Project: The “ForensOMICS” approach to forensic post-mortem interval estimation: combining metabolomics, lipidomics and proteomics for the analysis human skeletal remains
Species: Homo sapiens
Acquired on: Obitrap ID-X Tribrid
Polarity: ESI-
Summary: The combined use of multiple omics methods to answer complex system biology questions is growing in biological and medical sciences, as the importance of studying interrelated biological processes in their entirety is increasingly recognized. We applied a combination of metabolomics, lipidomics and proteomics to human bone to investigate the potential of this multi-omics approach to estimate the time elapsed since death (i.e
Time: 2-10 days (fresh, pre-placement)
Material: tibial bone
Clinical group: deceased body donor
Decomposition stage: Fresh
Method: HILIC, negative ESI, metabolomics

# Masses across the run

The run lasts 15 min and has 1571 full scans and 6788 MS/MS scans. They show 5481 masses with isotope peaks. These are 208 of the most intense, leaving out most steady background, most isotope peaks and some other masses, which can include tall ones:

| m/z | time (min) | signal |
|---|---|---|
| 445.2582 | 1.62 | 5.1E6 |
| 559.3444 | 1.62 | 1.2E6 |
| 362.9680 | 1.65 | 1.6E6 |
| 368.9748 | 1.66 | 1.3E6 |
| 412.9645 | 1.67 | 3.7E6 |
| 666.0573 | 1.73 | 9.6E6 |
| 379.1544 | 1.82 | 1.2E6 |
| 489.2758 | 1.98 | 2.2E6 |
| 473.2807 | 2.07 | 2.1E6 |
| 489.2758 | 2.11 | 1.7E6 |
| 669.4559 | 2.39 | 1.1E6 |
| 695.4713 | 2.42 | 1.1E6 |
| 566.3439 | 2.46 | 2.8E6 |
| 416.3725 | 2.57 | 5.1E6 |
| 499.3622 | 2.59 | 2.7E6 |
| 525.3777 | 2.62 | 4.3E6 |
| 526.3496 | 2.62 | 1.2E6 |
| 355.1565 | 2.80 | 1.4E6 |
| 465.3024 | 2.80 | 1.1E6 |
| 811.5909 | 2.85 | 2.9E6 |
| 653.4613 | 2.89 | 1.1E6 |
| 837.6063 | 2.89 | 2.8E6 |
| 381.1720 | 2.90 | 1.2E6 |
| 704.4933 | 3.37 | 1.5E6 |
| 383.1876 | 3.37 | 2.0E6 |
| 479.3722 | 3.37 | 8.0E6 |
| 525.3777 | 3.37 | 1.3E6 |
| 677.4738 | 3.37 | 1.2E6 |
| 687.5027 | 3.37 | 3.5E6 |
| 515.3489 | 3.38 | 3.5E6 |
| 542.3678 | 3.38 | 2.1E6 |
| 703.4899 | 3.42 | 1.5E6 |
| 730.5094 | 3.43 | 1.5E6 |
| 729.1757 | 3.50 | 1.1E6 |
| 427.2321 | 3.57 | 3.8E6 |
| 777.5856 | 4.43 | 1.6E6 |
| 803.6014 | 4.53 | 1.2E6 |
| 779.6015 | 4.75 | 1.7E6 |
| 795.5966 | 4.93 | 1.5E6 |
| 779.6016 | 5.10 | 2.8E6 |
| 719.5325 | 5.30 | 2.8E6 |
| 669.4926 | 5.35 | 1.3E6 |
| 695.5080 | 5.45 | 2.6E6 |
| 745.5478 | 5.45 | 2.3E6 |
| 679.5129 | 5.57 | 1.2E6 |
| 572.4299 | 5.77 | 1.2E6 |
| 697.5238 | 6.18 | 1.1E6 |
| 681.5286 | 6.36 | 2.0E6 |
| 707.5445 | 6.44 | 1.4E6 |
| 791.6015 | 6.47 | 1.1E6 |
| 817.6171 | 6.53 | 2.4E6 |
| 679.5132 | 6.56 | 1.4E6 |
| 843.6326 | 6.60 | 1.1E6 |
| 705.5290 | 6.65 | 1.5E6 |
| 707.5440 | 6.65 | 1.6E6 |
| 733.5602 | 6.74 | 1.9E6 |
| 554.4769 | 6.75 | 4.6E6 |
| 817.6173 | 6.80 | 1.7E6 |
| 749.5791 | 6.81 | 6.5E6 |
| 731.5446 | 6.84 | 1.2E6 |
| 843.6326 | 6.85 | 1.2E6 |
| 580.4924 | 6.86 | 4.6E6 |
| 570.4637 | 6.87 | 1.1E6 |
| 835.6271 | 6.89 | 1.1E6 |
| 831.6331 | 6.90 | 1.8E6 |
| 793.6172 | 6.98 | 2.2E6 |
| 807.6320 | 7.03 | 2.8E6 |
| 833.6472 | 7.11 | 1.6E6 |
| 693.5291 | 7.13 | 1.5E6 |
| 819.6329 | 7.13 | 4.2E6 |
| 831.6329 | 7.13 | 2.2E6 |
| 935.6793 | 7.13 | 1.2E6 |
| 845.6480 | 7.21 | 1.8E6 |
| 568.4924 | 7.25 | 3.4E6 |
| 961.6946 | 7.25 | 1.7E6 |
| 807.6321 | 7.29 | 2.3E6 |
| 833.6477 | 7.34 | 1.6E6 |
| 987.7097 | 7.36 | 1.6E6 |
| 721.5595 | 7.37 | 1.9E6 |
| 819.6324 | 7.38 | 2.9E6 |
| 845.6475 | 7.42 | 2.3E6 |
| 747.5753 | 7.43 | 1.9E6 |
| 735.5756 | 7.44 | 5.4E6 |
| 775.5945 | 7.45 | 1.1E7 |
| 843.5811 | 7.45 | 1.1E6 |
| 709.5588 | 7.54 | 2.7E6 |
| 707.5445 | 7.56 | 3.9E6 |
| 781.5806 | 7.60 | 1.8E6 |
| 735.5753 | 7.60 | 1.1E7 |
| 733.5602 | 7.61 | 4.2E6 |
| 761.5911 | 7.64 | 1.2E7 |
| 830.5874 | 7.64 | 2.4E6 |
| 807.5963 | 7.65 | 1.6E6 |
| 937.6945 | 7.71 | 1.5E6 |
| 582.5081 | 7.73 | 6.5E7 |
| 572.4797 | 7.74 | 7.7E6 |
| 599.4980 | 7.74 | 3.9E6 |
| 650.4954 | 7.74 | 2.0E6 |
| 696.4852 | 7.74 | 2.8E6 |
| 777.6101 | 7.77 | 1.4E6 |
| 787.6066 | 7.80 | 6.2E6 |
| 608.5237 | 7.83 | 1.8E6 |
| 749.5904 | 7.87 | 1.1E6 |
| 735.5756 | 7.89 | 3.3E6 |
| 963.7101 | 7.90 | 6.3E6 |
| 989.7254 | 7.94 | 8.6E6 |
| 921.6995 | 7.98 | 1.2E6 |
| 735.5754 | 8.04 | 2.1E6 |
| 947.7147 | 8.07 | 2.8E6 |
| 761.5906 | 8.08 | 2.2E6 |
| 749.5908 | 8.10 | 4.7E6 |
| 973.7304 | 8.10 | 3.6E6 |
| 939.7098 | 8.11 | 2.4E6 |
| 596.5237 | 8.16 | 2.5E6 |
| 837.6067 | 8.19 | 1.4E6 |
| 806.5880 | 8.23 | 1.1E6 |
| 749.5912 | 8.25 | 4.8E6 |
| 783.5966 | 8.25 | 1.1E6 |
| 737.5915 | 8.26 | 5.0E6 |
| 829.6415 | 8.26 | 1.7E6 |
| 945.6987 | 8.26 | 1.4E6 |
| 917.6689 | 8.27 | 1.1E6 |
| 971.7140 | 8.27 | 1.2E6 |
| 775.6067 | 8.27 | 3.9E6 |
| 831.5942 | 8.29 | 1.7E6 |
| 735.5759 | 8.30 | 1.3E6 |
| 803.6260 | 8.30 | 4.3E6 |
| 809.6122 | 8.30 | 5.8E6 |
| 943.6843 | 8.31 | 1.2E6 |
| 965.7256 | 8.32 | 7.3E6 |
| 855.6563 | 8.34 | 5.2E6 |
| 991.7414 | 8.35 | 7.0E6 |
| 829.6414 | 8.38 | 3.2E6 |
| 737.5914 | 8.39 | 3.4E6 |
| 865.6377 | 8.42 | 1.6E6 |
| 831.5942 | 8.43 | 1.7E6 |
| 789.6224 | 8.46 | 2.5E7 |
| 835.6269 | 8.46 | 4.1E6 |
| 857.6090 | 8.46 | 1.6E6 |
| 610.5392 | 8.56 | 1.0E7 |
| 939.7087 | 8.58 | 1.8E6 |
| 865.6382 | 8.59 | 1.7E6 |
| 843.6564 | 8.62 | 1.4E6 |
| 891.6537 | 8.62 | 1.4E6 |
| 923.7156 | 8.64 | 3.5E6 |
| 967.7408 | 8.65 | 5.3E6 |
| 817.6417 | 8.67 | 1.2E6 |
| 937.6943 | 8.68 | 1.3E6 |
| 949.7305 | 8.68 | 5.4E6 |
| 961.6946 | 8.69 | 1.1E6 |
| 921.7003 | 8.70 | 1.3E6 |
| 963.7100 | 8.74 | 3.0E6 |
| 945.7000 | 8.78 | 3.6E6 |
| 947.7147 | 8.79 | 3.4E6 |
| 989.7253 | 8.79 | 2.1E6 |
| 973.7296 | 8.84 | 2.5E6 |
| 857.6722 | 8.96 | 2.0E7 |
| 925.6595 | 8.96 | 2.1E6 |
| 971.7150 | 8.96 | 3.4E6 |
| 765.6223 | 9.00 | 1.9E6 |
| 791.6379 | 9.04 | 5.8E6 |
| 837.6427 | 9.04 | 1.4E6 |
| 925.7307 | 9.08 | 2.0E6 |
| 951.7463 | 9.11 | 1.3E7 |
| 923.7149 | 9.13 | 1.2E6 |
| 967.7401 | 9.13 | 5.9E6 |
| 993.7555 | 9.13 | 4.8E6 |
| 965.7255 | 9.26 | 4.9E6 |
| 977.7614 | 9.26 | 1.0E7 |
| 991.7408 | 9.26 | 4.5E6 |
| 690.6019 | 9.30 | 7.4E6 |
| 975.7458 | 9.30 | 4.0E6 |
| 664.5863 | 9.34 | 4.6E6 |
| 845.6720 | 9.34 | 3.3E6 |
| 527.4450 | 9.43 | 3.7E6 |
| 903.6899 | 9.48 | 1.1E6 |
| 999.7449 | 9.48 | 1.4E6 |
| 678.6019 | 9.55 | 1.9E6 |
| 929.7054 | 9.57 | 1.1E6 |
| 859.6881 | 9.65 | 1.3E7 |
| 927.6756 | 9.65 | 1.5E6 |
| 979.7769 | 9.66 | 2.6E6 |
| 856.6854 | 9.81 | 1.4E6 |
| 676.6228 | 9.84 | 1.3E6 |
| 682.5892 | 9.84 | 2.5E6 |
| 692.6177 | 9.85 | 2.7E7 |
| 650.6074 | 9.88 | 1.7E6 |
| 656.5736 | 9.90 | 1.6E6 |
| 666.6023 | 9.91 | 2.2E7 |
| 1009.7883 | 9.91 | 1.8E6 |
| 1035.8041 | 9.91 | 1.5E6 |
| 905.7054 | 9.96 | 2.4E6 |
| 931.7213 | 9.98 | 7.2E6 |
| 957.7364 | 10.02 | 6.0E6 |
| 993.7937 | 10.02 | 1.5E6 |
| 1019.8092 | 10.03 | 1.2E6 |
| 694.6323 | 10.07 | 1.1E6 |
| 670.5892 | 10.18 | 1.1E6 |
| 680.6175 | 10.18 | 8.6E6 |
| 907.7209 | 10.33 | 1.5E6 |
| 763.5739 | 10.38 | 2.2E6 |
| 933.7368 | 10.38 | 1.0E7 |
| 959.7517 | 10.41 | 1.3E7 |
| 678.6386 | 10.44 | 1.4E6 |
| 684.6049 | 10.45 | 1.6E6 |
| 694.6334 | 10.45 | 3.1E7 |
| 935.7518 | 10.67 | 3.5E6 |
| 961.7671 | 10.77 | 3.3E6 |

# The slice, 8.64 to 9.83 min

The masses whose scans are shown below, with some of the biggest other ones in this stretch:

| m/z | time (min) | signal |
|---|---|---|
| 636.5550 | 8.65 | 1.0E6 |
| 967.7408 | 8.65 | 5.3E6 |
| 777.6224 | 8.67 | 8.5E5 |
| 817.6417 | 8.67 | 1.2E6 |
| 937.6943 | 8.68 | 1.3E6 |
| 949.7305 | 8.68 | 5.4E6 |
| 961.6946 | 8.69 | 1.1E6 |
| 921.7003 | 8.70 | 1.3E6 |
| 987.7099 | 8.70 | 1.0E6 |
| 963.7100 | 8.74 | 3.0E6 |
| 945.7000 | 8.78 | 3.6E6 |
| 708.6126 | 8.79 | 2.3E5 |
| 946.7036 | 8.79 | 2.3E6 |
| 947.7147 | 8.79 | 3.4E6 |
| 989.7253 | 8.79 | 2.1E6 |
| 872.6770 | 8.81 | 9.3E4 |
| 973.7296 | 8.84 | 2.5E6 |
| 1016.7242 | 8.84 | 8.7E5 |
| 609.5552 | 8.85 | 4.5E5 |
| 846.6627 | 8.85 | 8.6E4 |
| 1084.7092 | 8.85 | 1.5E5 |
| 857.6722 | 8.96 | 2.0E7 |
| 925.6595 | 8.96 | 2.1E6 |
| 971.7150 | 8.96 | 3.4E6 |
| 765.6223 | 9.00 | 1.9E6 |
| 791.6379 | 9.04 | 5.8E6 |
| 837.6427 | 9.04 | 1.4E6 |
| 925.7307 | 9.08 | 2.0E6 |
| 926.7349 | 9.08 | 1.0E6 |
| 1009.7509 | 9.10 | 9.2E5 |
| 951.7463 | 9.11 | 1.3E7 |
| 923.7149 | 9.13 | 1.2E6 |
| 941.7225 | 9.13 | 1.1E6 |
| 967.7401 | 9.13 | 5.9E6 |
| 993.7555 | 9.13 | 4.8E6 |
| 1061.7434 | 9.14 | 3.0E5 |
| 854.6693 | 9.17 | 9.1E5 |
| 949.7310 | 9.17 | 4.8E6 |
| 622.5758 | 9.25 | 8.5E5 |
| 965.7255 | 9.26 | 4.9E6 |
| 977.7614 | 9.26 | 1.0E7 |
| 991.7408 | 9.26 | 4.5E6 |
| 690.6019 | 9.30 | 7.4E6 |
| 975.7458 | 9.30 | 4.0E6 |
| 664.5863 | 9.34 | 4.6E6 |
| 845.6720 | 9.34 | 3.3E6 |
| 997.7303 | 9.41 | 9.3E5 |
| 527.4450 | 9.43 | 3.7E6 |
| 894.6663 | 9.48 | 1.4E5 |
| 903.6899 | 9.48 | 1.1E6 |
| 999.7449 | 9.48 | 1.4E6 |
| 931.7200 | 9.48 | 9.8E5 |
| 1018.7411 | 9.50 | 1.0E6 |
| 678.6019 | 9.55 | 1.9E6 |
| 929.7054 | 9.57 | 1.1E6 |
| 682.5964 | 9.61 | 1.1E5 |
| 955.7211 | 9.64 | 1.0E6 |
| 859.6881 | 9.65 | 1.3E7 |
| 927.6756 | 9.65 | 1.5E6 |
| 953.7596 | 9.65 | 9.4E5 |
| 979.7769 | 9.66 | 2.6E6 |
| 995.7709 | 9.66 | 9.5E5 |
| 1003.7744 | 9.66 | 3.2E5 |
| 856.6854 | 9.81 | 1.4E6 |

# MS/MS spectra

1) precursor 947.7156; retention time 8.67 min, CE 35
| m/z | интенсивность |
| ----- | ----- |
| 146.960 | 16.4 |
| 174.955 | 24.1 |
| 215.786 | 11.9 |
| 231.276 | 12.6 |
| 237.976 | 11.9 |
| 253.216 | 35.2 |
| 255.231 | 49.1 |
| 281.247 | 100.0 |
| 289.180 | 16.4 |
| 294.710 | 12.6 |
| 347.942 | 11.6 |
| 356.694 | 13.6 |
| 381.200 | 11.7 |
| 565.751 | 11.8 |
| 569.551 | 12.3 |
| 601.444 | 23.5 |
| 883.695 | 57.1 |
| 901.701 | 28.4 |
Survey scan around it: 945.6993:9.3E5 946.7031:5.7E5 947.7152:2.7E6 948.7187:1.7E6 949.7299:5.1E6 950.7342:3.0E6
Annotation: Best ion formula, uncertain: C56H97O11-. The selected precursor is its M+2 isotope peak. Confidence 0.51.

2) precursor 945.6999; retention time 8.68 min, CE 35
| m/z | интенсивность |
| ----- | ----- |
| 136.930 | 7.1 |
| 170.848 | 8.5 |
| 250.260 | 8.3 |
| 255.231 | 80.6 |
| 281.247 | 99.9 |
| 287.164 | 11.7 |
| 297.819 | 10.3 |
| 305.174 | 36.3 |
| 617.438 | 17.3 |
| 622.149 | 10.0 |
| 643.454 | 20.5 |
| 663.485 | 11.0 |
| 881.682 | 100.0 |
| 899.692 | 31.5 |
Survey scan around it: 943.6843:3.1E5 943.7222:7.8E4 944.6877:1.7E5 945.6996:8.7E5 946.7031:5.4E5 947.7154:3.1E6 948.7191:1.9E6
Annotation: Best ion formula, uncertain: C56H97O11-. Confidence 0.88.
Assigned peaks: 255.231 C16H31O2- | 281.247 C18H33O2- | 287.164 C18H23O3- | 305.174 C18H25O4- | 617.438 C37H61O7- | 643.454 C39H63O7- | 663.485 C39H67O8- | 881.682 C55H93O8- (CH2O2 + H2O lost) | 899.692 C55H95O9- (CH2O2 lost)

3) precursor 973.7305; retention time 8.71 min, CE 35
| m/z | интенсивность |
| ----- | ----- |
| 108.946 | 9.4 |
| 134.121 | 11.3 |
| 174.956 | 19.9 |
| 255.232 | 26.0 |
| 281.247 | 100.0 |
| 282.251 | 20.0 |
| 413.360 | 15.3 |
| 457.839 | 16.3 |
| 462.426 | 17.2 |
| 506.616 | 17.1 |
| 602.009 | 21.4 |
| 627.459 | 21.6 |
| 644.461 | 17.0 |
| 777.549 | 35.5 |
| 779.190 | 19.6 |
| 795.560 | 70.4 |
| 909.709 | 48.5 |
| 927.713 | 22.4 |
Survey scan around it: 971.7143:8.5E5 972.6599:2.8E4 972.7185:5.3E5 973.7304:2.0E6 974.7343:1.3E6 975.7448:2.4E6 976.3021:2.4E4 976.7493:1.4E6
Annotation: Ion formula C58H101O11-; adduct and structure open. A better scan would help confirm this. Confidence 0.94.
Assigned peaks: 255.232 C16H31O2- | 281.247 C18H33O2- | 413.360 C25H49O4- | 627.459 C39H63O6- | 777.549 C45H77O10- | 795.560 C45H79O11- | 909.709 C57H97O8- (CH2O2 + H2O lost)

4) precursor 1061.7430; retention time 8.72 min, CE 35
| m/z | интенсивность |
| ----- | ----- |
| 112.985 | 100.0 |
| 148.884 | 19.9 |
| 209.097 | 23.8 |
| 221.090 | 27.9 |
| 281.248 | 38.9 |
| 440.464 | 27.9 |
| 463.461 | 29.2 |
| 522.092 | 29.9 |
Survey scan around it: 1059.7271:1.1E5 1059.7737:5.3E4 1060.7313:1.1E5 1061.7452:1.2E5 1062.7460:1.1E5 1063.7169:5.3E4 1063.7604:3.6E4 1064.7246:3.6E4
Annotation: Best ion formula, uncertain: C61H106O12P-. Much of the strong signal is not assigned to this ion.

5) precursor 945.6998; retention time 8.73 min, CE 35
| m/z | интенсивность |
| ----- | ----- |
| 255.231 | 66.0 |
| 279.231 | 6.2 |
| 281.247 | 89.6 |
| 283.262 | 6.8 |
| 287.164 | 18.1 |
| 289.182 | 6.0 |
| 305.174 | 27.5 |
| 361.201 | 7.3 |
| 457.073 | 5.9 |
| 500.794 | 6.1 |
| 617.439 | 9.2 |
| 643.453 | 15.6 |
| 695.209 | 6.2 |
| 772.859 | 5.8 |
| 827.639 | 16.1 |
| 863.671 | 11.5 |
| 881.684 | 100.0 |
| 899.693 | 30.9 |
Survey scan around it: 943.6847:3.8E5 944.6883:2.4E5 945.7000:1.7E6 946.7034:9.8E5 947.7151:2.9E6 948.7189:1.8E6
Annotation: Best ion formula, uncertain: C56H97O11-. Confidence 0.88.
Assigned peaks: 255.231 C16H31O2- | 279.231 C18H31O2- | 281.247 C18H33O2- | 283.262 C18H35O2- | 287.164 C18H23O3- | 289.182 C18H25O3- | 305.174 C18H25O4- | 361.201 C21H29O5- | 617.439 C37H61O7- | 643.453 C39H63O7- | 827.639 C51H87O8- | 863.671 C55H91O7- | 881.684 C55H93O8- (CH2O2 + H2O lost) | 899.693 C55H95O9- (CH2O2 lost)

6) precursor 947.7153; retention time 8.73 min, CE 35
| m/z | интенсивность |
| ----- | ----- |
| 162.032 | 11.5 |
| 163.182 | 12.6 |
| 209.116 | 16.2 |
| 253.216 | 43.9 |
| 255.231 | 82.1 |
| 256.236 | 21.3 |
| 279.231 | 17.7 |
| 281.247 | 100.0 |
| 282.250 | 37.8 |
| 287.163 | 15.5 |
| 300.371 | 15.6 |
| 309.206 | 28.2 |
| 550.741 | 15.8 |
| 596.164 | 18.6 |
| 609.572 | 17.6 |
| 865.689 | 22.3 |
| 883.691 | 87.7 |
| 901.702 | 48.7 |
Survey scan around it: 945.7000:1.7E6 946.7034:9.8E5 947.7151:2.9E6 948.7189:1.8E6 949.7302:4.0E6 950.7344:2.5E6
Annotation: Best ion formula, uncertain: C56H99O11-. Confidence 0.64.
Assigned peaks: 209.116 C12H17O3- | 253.216 C16H29O2- | 255.231 C16H31O2- | 279.231 C18H31O2- | 281.247 C18H33O2- | 287.163 C18H23O3- | 309.206 C18H29O4- | 865.689 C55H93O7- | 901.702 C55H97O9- (CH2O2 lost)

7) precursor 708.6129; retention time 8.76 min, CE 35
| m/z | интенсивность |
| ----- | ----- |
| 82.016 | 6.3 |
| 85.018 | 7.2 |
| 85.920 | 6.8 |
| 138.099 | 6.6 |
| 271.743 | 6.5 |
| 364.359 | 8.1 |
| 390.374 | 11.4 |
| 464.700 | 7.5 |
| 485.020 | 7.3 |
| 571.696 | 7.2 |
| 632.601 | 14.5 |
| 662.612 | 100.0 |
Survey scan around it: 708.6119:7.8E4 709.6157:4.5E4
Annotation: A weak lead: Cer 42:2;O3, C42H81NO4, [M+HCOO]-. Confidence 0.68.
Assigned peaks: 364.359 C24H46NO- | 390.374 C26H48NO- | 632.601 C41H78NO3- (C2H4O3 lost) | 662.612 C42H80NO4- (CH2O2 lost)

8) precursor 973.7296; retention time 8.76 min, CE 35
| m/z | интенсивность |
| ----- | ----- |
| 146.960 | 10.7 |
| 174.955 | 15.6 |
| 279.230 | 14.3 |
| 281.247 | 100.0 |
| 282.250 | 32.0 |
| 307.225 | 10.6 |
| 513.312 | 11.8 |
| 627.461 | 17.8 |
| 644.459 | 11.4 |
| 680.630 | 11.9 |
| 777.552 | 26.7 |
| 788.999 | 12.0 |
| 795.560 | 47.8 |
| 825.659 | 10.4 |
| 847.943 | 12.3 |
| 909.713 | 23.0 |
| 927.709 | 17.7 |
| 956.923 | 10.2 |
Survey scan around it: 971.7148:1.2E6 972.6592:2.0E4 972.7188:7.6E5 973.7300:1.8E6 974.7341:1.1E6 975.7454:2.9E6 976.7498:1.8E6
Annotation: Ion formula C58H101O11-; adduct and structure open. A better scan would help confirm this. Confidence 0.94.
Assigned peaks: 279.230 C18H31O2- | 281.247 C18H33O2- | 307.225 C19H31O3- | 513.312 C38H41O- | 777.552 C45H77O10- | 795.560 C45H79O11- | 825.659 C52H89O7- | 909.713 C57H97O8- (CH2O2 + H2O lost)

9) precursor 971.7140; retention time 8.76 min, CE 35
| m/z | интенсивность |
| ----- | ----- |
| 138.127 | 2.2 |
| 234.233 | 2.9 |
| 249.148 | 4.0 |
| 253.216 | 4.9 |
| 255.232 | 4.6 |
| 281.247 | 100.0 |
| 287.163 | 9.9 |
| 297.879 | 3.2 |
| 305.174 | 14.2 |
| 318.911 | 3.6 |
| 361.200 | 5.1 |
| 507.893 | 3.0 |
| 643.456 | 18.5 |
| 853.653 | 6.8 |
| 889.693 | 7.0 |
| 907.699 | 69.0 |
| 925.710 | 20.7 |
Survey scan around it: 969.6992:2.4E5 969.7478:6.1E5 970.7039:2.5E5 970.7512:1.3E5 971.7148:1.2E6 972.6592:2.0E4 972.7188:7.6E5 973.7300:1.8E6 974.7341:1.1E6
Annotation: Best ion formula, uncertain: C58H99O11-. Confidence 0.82.
Assigned peaks: 249.148 C15H21O3- | 253.216 C16H29O2- | 255.232 C16H31O2- | 281.247 C18H33O2- | 287.163 C18H23O3- | 305.174 C18H25O4- | 361.200 C21H29O5- | 643.456 C39H63O7- | 853.653 C53H89O8- | 889.693 C57H93O7- | 907.699 C57H95O8- (CH2O2 + H2O lost) | 925.710 C57H97O9- (CH2O2 lost)

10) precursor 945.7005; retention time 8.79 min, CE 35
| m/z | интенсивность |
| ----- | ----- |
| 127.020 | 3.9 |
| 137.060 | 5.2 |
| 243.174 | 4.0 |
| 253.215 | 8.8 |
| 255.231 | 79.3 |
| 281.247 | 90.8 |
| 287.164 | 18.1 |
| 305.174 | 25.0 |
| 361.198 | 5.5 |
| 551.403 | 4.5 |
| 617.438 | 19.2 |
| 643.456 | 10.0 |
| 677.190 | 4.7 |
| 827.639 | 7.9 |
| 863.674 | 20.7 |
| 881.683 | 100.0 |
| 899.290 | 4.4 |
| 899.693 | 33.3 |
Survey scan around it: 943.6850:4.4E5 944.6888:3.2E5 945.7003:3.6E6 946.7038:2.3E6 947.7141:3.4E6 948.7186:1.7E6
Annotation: Best ion formula, uncertain: C56H97O11-. Confidence 0.88.
Assigned peaks: 137.060 C8H9O2- | 243.174 C17H23O- | 253.215 C16H29O2- | 255.231 C16H31O2- | 281.247 C18H33O2- | 287.164 C18H23O3- | 305.174 C18H25O4- | 617.438 C37H61O7- | 643.456 C39H63O7- | 827.639 C51H87O8- | 863.674 C55H91O7- | 881.683 C55H93O8- (CH2O2 + H2O lost) | 899.693 C55H95O9- (CH2O2 lost)

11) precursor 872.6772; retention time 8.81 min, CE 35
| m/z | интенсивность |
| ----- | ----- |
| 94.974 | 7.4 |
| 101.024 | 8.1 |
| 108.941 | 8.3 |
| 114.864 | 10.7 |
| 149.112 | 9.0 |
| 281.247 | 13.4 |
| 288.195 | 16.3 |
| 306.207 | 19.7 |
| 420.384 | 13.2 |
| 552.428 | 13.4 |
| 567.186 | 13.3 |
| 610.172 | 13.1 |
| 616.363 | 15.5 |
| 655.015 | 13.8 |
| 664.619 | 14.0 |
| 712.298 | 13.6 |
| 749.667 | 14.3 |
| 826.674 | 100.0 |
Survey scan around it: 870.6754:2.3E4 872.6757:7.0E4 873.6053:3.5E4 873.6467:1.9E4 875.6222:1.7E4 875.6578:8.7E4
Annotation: Best ion formula, uncertain: C49H94NO11-. A better scan would help confirm this. Confidence 0.76.
Assigned peaks: 101.024 C4H5O3- | 281.247 C18H33O2- | 288.195 C18H26NO2- | 306.207 C18H28NO3- | 420.384 C27H50NO2- | 552.428 C32H58NO6- | 664.619 C42H82NO4- | 749.667 C47H89O6- | 826.674 C48H92NO9- (CH2O2 lost)

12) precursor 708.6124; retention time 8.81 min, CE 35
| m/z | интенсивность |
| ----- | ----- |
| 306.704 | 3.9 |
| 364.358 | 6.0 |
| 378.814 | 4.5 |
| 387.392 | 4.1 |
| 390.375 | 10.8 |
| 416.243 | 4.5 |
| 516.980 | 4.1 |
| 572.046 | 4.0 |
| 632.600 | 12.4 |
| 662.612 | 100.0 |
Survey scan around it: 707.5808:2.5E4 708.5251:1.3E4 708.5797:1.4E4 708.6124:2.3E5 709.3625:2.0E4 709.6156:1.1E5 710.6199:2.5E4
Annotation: A weak lead: Cer 42:2;O3, C42H81NO4, [M+HCOO]-. Confidence 0.70.
Assigned peaks: 364.358 C24H46NO- | 390.375 C26H48NO- | 632.600 C41H78NO3- (C2H4O3 lost) | 662.612 C42H80NO4- (CH2O2 lost)

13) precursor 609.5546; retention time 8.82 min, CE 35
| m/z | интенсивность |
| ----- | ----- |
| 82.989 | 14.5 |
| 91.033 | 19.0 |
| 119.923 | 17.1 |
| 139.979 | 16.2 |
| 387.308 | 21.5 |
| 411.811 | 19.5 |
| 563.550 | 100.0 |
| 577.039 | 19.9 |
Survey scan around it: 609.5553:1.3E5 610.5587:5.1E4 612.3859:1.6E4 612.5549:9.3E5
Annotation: Best ion formula, uncertain: C37H73N2O4-. Much of the strong signal is not assigned to this ion.

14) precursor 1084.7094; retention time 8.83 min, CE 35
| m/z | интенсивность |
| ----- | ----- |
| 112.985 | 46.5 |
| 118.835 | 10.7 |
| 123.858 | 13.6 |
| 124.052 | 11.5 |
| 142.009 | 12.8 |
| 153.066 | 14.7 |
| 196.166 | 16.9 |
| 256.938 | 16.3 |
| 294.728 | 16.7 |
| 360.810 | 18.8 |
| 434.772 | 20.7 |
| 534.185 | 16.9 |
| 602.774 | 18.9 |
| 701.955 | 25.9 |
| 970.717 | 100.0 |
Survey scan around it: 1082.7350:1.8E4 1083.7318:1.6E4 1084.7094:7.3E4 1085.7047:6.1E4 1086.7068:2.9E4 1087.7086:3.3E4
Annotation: Best ion formula, uncertain: C56H103NNaO17-. This ion alone may not settle the call. Confidence 0.88.
Assigned peaks: 112.985 C2H2NaO4- | 196.166 C10H23NNaO-

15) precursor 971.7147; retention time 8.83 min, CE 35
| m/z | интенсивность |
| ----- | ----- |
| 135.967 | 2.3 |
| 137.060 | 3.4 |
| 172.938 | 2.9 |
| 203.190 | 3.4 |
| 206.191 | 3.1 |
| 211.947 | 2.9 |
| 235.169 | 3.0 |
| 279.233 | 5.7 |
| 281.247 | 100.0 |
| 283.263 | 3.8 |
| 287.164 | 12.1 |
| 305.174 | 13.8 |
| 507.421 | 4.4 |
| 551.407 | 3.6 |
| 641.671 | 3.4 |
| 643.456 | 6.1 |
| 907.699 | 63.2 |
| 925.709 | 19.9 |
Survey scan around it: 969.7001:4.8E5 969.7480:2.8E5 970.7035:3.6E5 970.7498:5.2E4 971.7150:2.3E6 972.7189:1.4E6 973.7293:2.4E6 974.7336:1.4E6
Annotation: Best ion formula, uncertain: C58H99O11-. Confidence 0.82.
Assigned peaks: 279.233 C18H31O2- | 281.247 C18H33O2- | 287.164 C18H23O3- | 305.174 C18H25O4- | 643.456 C39H63O7- | 907.699 C57H95O8- (CH2O2 + H2O lost) | 925.709 C57H97O9- (CH2O2 lost)

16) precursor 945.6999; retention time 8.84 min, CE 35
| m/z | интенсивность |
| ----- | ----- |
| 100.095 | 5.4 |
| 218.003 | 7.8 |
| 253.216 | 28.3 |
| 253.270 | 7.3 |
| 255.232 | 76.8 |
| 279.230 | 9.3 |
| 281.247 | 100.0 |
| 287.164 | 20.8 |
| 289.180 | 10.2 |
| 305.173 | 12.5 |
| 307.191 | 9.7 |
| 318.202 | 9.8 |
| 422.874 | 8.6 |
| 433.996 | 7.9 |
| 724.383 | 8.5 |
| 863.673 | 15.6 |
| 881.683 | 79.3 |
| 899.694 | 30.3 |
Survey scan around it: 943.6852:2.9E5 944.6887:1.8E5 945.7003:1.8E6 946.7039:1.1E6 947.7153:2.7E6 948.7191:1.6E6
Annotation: Best ion formula, uncertain: C56H97O11-. Confidence 0.88.
Assigned peaks: 253.216 C16H29O2- | 255.232 C16H31O2- | 279.230 C18H31O2- | 281.247 C18H33O2- | 287.164 C18H23O3- | 289.180 C18H25O3- | 305.173 C18H25O4- | 307.191 C18H27O4- | 863.673 C55H91O7- | 881.683 C55H93O8- (CH2O2 + H2O lost) | 899.694 C55H95O9- (CH2O2 lost)

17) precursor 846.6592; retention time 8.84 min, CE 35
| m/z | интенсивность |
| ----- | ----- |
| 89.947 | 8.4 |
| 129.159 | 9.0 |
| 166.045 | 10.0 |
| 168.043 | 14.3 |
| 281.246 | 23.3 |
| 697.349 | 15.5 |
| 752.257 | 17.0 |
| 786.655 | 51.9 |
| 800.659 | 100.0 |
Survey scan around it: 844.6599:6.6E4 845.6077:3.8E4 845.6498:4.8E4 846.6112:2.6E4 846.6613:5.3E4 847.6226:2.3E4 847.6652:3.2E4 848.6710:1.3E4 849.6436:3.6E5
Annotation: Probably HexCer 40:0;O3, C46H91NO9, as [M+HCOO]-. A better scan would help confirm this. Confidence 0.84.
Assigned peaks: 281.246 C18H33O2- | 800.659 C46H90NO9- (CH2O2 lost)

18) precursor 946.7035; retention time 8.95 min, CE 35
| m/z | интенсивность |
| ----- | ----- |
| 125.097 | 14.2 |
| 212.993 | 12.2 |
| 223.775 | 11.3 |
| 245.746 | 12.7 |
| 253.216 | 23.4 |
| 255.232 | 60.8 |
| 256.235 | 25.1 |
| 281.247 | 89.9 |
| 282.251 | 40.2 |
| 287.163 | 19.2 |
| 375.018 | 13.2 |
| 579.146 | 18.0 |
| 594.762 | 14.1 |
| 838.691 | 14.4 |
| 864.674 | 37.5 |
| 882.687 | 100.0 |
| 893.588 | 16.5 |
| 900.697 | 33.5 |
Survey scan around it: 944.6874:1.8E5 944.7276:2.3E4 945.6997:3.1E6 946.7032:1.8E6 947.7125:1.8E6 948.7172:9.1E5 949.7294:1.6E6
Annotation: Best ion formula, uncertain: C56H97O11-. The selected precursor is its M+1 isotope peak. Confidence 0.86.

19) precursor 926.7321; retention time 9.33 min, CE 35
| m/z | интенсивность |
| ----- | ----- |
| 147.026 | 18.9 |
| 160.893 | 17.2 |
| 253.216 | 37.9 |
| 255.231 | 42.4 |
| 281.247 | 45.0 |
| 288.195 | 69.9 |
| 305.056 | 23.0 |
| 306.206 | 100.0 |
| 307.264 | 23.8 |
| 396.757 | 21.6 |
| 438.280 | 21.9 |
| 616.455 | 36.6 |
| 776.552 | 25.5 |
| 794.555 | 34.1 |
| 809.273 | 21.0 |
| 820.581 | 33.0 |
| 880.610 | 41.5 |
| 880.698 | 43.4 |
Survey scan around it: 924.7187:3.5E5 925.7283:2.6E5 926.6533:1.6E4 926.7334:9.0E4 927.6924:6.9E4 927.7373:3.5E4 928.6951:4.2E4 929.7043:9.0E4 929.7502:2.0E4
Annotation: Best ion formula, uncertain: C61H97O6-.

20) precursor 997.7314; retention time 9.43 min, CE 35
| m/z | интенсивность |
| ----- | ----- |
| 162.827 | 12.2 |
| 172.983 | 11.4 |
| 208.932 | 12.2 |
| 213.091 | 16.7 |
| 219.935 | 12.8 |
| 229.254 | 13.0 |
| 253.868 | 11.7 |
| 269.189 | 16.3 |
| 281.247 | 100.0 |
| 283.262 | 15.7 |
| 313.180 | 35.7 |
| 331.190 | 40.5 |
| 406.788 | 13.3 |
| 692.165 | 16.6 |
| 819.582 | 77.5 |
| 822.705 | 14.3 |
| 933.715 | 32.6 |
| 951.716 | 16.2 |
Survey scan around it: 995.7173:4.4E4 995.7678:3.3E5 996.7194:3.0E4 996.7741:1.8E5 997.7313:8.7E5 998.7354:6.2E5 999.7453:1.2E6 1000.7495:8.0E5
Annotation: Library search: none. No confident formula. Mass differences fit CH2O2 + H2O to 933.715.

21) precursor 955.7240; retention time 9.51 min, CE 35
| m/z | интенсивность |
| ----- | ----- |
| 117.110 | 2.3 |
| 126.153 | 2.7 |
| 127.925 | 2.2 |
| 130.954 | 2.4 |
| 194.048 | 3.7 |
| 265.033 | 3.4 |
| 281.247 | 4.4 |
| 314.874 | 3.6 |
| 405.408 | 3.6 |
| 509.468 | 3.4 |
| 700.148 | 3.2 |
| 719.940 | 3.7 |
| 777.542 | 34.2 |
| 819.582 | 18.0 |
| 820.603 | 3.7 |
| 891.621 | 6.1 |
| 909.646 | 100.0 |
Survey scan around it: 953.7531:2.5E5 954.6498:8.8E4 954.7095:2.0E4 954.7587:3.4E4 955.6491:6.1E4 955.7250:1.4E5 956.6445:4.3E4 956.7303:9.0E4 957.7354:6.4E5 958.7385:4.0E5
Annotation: Best ion formula, uncertain: C58H99O10-. This ion alone may not settle the call. Much of the strong signal is not assigned to this ion.

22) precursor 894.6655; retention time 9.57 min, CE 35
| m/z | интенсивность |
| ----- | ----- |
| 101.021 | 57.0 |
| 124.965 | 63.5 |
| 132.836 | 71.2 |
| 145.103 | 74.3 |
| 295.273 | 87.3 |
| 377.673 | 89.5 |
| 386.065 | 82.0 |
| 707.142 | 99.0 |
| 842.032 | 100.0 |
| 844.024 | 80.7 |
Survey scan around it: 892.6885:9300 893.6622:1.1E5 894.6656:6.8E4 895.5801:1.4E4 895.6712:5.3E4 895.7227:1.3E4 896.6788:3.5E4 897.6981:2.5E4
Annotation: Best ion formula, uncertain: C49H93NNaO11-. This ion alone may not settle the call. Much of the strong signal is not assigned to this ion.

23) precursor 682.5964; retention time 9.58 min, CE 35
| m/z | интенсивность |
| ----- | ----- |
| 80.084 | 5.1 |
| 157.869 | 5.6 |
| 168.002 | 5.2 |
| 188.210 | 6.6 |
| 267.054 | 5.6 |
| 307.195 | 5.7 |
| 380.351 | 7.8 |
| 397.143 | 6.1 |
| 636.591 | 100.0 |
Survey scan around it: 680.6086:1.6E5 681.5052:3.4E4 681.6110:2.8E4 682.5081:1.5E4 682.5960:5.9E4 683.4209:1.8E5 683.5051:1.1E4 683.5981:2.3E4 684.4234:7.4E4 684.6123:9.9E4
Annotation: Best ion formula, uncertain: C41H80NO6-. Confidence 0.76.
Assigned peaks: 380.351 C24H46NO2- | 636.591 C40H78NO4- (CH2O2 lost)

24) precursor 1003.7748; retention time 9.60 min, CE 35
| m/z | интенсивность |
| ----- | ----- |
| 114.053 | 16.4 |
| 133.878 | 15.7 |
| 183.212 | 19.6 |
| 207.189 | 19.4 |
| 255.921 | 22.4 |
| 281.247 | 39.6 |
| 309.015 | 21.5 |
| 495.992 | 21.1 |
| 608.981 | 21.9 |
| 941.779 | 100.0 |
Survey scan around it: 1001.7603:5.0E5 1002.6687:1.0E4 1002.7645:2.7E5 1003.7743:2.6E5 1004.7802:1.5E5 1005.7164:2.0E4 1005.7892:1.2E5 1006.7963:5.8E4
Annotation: Best ion formula, uncertain: C67H103O6-.
Assigned peaks: 183.212 C13H27- | 281.247 C18H33O2- | 941.779 C66H101O3- (CH2O3 lost)

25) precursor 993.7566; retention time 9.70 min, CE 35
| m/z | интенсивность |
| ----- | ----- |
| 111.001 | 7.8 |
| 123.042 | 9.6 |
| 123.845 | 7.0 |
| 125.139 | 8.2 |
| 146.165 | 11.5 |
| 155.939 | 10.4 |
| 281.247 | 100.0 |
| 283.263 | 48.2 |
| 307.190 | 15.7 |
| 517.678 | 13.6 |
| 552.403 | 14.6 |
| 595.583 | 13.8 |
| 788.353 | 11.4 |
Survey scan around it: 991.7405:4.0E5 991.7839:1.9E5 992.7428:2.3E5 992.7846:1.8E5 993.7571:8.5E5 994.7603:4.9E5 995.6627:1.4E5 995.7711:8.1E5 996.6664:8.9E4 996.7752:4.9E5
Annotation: Best ion formula, uncertain: C58H105O12-. This ion alone may not settle the call. Confidence 0.60.
Assigned peaks: 281.247 C18H33O2- | 283.263 C18H35O2- | 307.190 C18H27O4- | 595.583 C42H75O-

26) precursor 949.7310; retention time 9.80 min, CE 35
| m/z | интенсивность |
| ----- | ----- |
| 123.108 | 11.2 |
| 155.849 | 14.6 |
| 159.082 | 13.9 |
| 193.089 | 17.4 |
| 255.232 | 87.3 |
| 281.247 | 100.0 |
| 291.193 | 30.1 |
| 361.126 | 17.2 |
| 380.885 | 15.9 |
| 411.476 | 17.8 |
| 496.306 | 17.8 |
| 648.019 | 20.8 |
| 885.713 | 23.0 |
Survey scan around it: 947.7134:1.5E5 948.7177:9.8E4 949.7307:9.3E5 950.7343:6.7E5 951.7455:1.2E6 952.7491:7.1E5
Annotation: Best ion formula, uncertain: C56H101O11-.
Assigned peaks: 159.082 C11H11O- | 255.232 C16H31O2- | 281.247 C18H33O2- | 291.193 C18H27O3- | 361.126 C19H21O7- | 885.713 C55H97O8- (CH2O2 + H2O lost)

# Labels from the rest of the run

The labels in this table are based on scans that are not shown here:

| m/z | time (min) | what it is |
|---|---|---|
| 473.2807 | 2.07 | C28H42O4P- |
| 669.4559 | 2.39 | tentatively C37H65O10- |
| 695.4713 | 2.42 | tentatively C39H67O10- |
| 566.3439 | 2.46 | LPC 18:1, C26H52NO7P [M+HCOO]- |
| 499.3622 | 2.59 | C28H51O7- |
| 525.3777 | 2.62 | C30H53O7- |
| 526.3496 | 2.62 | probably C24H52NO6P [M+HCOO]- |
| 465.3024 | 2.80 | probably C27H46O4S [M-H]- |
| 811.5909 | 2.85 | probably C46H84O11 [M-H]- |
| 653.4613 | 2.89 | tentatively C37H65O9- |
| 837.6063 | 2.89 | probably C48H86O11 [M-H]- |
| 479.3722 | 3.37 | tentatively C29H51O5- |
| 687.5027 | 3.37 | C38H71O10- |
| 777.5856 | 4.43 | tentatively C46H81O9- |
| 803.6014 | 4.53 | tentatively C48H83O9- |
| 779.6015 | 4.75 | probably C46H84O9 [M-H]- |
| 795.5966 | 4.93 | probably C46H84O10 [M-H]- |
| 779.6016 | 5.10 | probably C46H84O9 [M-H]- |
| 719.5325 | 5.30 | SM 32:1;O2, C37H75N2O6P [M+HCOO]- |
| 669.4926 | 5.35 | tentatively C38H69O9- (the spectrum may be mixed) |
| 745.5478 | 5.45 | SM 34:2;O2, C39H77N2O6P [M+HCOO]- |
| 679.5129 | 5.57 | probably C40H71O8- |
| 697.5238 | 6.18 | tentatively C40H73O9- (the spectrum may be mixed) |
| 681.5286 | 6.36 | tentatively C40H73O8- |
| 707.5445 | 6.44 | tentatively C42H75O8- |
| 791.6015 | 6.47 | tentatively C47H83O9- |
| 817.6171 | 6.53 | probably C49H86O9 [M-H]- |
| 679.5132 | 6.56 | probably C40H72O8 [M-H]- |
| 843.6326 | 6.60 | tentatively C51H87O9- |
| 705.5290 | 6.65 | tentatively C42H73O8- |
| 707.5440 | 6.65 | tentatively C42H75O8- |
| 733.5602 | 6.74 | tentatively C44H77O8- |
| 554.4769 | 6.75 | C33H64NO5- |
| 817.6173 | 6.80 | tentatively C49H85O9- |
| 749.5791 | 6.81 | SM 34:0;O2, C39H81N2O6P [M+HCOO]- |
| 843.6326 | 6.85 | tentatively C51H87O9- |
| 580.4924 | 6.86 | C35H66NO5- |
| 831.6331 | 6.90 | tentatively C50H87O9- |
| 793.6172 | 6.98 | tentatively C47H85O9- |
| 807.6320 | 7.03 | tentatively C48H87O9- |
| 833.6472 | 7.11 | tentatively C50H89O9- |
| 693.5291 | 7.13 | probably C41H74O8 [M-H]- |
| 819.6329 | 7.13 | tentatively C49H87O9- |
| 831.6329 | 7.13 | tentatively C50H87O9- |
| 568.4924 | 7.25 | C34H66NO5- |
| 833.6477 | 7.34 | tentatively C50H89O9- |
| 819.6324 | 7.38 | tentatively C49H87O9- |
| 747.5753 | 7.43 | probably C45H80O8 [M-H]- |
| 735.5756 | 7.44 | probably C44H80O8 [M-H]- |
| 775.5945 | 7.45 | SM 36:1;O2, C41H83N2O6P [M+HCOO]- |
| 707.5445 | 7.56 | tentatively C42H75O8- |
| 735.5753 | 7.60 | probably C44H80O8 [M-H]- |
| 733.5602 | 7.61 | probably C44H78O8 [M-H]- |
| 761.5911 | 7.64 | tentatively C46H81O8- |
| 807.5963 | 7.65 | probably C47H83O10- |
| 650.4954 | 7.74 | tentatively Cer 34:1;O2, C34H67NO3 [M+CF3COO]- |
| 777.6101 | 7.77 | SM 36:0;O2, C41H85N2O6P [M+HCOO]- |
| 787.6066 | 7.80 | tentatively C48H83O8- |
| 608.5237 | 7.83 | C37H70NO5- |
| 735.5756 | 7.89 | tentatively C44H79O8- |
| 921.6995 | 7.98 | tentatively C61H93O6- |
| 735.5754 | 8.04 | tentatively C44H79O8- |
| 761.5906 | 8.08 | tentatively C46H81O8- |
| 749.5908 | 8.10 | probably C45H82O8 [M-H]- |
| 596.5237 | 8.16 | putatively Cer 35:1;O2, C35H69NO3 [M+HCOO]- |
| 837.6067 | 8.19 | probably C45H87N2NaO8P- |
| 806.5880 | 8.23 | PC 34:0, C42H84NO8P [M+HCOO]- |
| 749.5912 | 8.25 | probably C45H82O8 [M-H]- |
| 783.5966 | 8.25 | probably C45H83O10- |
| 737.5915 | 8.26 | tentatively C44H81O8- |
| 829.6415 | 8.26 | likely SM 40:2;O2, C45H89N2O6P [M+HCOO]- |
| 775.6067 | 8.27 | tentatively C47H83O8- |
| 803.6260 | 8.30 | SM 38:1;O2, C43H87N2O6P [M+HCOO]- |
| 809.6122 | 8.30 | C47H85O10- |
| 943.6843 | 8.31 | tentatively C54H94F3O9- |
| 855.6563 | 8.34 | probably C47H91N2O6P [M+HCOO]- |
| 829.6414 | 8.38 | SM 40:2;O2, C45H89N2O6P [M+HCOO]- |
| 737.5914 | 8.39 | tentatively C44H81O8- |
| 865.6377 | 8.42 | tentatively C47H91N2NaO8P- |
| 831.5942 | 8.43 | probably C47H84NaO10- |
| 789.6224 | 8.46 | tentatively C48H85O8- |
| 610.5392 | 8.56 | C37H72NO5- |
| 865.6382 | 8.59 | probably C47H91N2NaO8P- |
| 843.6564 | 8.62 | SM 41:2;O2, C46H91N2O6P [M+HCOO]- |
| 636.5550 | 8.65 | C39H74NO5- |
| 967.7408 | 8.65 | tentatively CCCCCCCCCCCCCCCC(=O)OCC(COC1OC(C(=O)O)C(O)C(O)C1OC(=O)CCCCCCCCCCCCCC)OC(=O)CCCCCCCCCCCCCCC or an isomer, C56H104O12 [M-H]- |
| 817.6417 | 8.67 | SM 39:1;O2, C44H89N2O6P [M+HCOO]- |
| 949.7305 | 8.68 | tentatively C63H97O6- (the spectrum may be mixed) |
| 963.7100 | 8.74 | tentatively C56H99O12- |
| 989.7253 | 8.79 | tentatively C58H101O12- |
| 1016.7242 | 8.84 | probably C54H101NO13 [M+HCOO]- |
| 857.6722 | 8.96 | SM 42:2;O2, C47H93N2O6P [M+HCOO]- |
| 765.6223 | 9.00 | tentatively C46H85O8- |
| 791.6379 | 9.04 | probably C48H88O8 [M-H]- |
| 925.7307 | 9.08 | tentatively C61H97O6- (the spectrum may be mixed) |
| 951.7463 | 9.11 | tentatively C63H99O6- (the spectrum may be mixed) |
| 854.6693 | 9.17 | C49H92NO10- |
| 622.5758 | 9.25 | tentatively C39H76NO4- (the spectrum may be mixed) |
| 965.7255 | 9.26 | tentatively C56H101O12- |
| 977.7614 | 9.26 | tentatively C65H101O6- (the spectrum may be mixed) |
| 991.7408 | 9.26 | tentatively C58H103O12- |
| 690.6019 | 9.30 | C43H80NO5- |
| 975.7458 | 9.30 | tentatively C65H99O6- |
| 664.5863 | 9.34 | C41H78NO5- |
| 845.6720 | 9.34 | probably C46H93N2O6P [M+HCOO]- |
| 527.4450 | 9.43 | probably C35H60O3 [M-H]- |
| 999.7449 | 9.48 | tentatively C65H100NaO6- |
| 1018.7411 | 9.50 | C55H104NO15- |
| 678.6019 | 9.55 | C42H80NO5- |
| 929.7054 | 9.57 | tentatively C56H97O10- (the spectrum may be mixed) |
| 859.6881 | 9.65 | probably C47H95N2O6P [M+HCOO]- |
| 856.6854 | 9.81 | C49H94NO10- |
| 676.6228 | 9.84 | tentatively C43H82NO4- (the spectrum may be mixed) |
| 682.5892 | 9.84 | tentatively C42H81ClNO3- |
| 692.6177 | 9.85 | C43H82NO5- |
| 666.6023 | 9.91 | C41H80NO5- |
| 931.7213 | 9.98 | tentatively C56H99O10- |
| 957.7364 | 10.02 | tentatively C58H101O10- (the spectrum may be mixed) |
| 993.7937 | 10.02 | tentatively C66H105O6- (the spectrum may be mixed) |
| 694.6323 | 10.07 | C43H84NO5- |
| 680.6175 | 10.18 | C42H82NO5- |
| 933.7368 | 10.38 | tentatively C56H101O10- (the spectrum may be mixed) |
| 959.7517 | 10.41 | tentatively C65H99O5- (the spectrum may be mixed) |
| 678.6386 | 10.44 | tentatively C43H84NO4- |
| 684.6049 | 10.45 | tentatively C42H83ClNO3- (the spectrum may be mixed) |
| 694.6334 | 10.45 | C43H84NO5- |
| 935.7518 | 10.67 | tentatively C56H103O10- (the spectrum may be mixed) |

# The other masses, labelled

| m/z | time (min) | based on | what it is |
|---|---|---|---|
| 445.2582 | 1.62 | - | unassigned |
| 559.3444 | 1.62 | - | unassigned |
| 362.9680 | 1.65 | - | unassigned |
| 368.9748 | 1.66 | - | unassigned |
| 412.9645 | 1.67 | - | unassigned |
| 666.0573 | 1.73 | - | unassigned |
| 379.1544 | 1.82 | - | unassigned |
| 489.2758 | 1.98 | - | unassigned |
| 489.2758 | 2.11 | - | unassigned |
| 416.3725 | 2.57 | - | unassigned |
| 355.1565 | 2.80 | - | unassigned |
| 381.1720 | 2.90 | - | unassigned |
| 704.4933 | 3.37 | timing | probably [M+NO3]- of the molecule that gives 687.5027 (C37H70O8) |
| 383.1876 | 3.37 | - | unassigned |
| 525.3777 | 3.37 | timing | probably [M+HCOO]- of the molecule that gives 479.3722 (tentatively C29H52O5) |
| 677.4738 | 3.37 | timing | probably [M+Cl]- of the molecule that gives 687.5027 (C37H70O8) |
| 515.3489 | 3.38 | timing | probably [M+Cl]- of the molecule that gives 479.3722 (tentatively C29H52O5) |
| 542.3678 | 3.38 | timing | probably [M+NO3]- of the molecule that gives 479.3722 (tentatively C29H52O5) |
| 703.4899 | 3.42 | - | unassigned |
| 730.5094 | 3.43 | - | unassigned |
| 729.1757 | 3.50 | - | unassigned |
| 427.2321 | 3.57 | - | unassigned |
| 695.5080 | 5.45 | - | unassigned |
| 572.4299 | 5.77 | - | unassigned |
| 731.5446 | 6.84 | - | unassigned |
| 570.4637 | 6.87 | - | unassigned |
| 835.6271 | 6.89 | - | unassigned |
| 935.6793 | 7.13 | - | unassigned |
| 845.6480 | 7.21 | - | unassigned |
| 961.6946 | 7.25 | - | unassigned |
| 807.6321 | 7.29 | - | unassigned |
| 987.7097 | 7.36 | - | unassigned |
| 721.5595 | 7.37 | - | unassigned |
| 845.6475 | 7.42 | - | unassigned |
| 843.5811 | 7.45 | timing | probably [M+HCOO+HCOONa]- of the molecule that gives 775.5945 (SM 36:1;O2) |
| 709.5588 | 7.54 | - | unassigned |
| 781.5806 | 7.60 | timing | probably [M+HCOO]- of the molecule that gives 735.5753 (C44H80O8) |
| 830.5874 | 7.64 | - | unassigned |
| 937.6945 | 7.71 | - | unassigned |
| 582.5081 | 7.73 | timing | probably [M+HCOO]- of the molecule that gives 650.4954 (tentatively Cer 34:1;O2) |
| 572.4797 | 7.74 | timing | probably [M+Cl]- of the molecule that gives 650.4954 (tentatively Cer 34:1;O2) |
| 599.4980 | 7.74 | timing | probably [M+NO3]- of the molecule that gives 650.4954 (tentatively Cer 34:1;O2) |
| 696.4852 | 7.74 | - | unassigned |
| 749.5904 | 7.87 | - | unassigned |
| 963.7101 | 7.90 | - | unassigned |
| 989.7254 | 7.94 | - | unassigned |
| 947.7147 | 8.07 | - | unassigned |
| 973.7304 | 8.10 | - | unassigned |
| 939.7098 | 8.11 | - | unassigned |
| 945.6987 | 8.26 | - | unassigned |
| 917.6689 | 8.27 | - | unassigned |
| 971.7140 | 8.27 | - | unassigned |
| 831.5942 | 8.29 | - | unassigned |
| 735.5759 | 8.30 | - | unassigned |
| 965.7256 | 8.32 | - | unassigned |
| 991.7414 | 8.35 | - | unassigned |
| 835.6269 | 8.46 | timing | probably [M+HCOO]- of the molecule that gives 789.6224 (tentatively C48H86O8) |
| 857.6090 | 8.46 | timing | probably [M-H+HCOONa]- of the molecule that gives 789.6224 (tentatively C48H86O8) |
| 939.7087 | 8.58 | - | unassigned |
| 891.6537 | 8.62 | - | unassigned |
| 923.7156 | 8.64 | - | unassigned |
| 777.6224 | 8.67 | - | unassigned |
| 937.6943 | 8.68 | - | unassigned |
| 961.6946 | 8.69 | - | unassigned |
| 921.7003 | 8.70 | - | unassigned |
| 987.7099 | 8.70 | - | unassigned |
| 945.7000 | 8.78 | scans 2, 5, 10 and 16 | tentatively C56H97O11- |
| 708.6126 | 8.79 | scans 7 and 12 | tentatively Cer 42:2;O3, C42H81NO4 [M+HCOO]- |
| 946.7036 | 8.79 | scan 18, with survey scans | probably an isotope peak of 945.7000 |
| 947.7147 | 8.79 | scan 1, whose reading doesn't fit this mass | unassigned |
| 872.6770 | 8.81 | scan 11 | tentatively C49H94NO11- |
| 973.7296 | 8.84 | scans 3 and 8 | probably C58H101O11- |
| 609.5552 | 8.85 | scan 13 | tentatively C37H73N2O4- (the spectrum may be mixed) |
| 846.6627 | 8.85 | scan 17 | likely HexCer 40:0;O3, C46H91NO9 [M+HCOO]- |
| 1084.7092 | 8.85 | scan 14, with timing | probably [M+HCOO+HCOONa]- of the molecule that gives 1016.7242 (C54H101NO13) |
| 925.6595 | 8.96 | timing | probably [M+HCOO+HCOONa]- of the molecule that gives 857.6722 (SM 42:2;O2) |
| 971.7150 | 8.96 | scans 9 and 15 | tentatively C58H99O11- |
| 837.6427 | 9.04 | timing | probably [M+HCOO]- of the molecule that gives 791.6379 (C48H88O8) |
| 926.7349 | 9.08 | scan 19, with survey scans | probably an isotope peak of 925.7307 |
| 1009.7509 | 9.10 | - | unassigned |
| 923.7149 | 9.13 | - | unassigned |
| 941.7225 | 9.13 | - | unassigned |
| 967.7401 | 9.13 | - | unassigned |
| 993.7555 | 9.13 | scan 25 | tentatively C58H105O12- |
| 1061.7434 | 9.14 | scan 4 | tentatively C61H106O12P- (the spectrum may be mixed) |
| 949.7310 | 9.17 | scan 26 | tentatively C56H101O11- |
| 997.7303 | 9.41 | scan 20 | unassigned |
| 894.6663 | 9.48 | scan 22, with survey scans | probably an isotope peak of 893.6634, and not the ion that its scan alone suggests |
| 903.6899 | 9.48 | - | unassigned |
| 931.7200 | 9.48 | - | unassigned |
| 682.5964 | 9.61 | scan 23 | tentatively C41H80NO6- |
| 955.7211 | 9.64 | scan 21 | tentatively C58H99O10- (the spectrum may be mixed) |
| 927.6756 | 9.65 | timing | probably [M+HCOO+HCOONa]- of the molecule that gives 859.6881 (C47H95N2O6P) |
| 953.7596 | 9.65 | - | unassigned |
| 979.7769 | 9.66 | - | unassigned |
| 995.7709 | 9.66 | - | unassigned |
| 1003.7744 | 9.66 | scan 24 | tentatively C67H103O6- |
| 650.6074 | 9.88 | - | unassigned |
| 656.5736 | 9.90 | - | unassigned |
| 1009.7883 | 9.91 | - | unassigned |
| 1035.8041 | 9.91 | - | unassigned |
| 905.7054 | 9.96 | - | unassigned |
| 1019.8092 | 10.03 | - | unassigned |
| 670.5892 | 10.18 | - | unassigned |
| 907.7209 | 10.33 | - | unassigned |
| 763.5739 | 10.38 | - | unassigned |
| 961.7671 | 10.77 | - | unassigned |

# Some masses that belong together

- At 3.37 min, 4 masses probably come from one molecule, C29H52O5: 479.3722 [M-H]-, 525.3777 [M+HCOO]-, 515.3489 [M+Cl]- and 542.3678 [M+NO3]-.
- At 3.37 min, 3 masses probably come from one molecule, C37H70O8: 687.5027 [M+HCOO]-, 677.4738 [M+Cl]- and 704.4933 [M+NO3]-.
- At 7.45 min, 2 masses probably come from one molecule, SM 36:1;O2 (C41H83N2O6P): 775.5945 [M+HCOO]- and 843.5811 [M+HCOO+HCOONa]-.
- At 7.60 min, 2 masses probably come from one molecule, C44H80O8: 735.5753 [M-H]- and 781.5806 [M+HCOO]-.
- At 7.74 min, 4 masses probably come from one molecule, tentatively Cer 34:1;O2 (C34H67NO3): 650.4954 [M+CF3COO]-, 582.5081 [M+HCOO]-, 572.4797 [M+Cl]- and 599.4980 [M+NO3]-.
- At 8.46 min, 3 masses probably come from one molecule, C48H86O8: 789.6224 [M-H]-, 835.6269 [M+HCOO]- and 857.6090 [M-H+HCOONa]-.
- At 8.84 min, 2 masses probably come from one molecule, C54H101NO13: 1016.7242 [M+HCOO]- and 1084.7092 [M+HCOO+HCOONa]-.
- At 8.96 min, 2 masses probably come from one molecule, SM 42:2;O2 (C47H93N2O6P): 857.6722 [M+HCOO]- and 925.6595 [M+HCOO+HCOONa]-.
- At 9.04 min, 2 masses probably come from one molecule, C48H88O8: 791.6379 [M-H]- and 837.6427 [M+HCOO]-.
- At 9.65 min, 2 masses probably come from one molecule, C47H95N2O6P: 859.6881 [M+HCOO]- and 927.6756 [M+HCOO+HCOONa]-.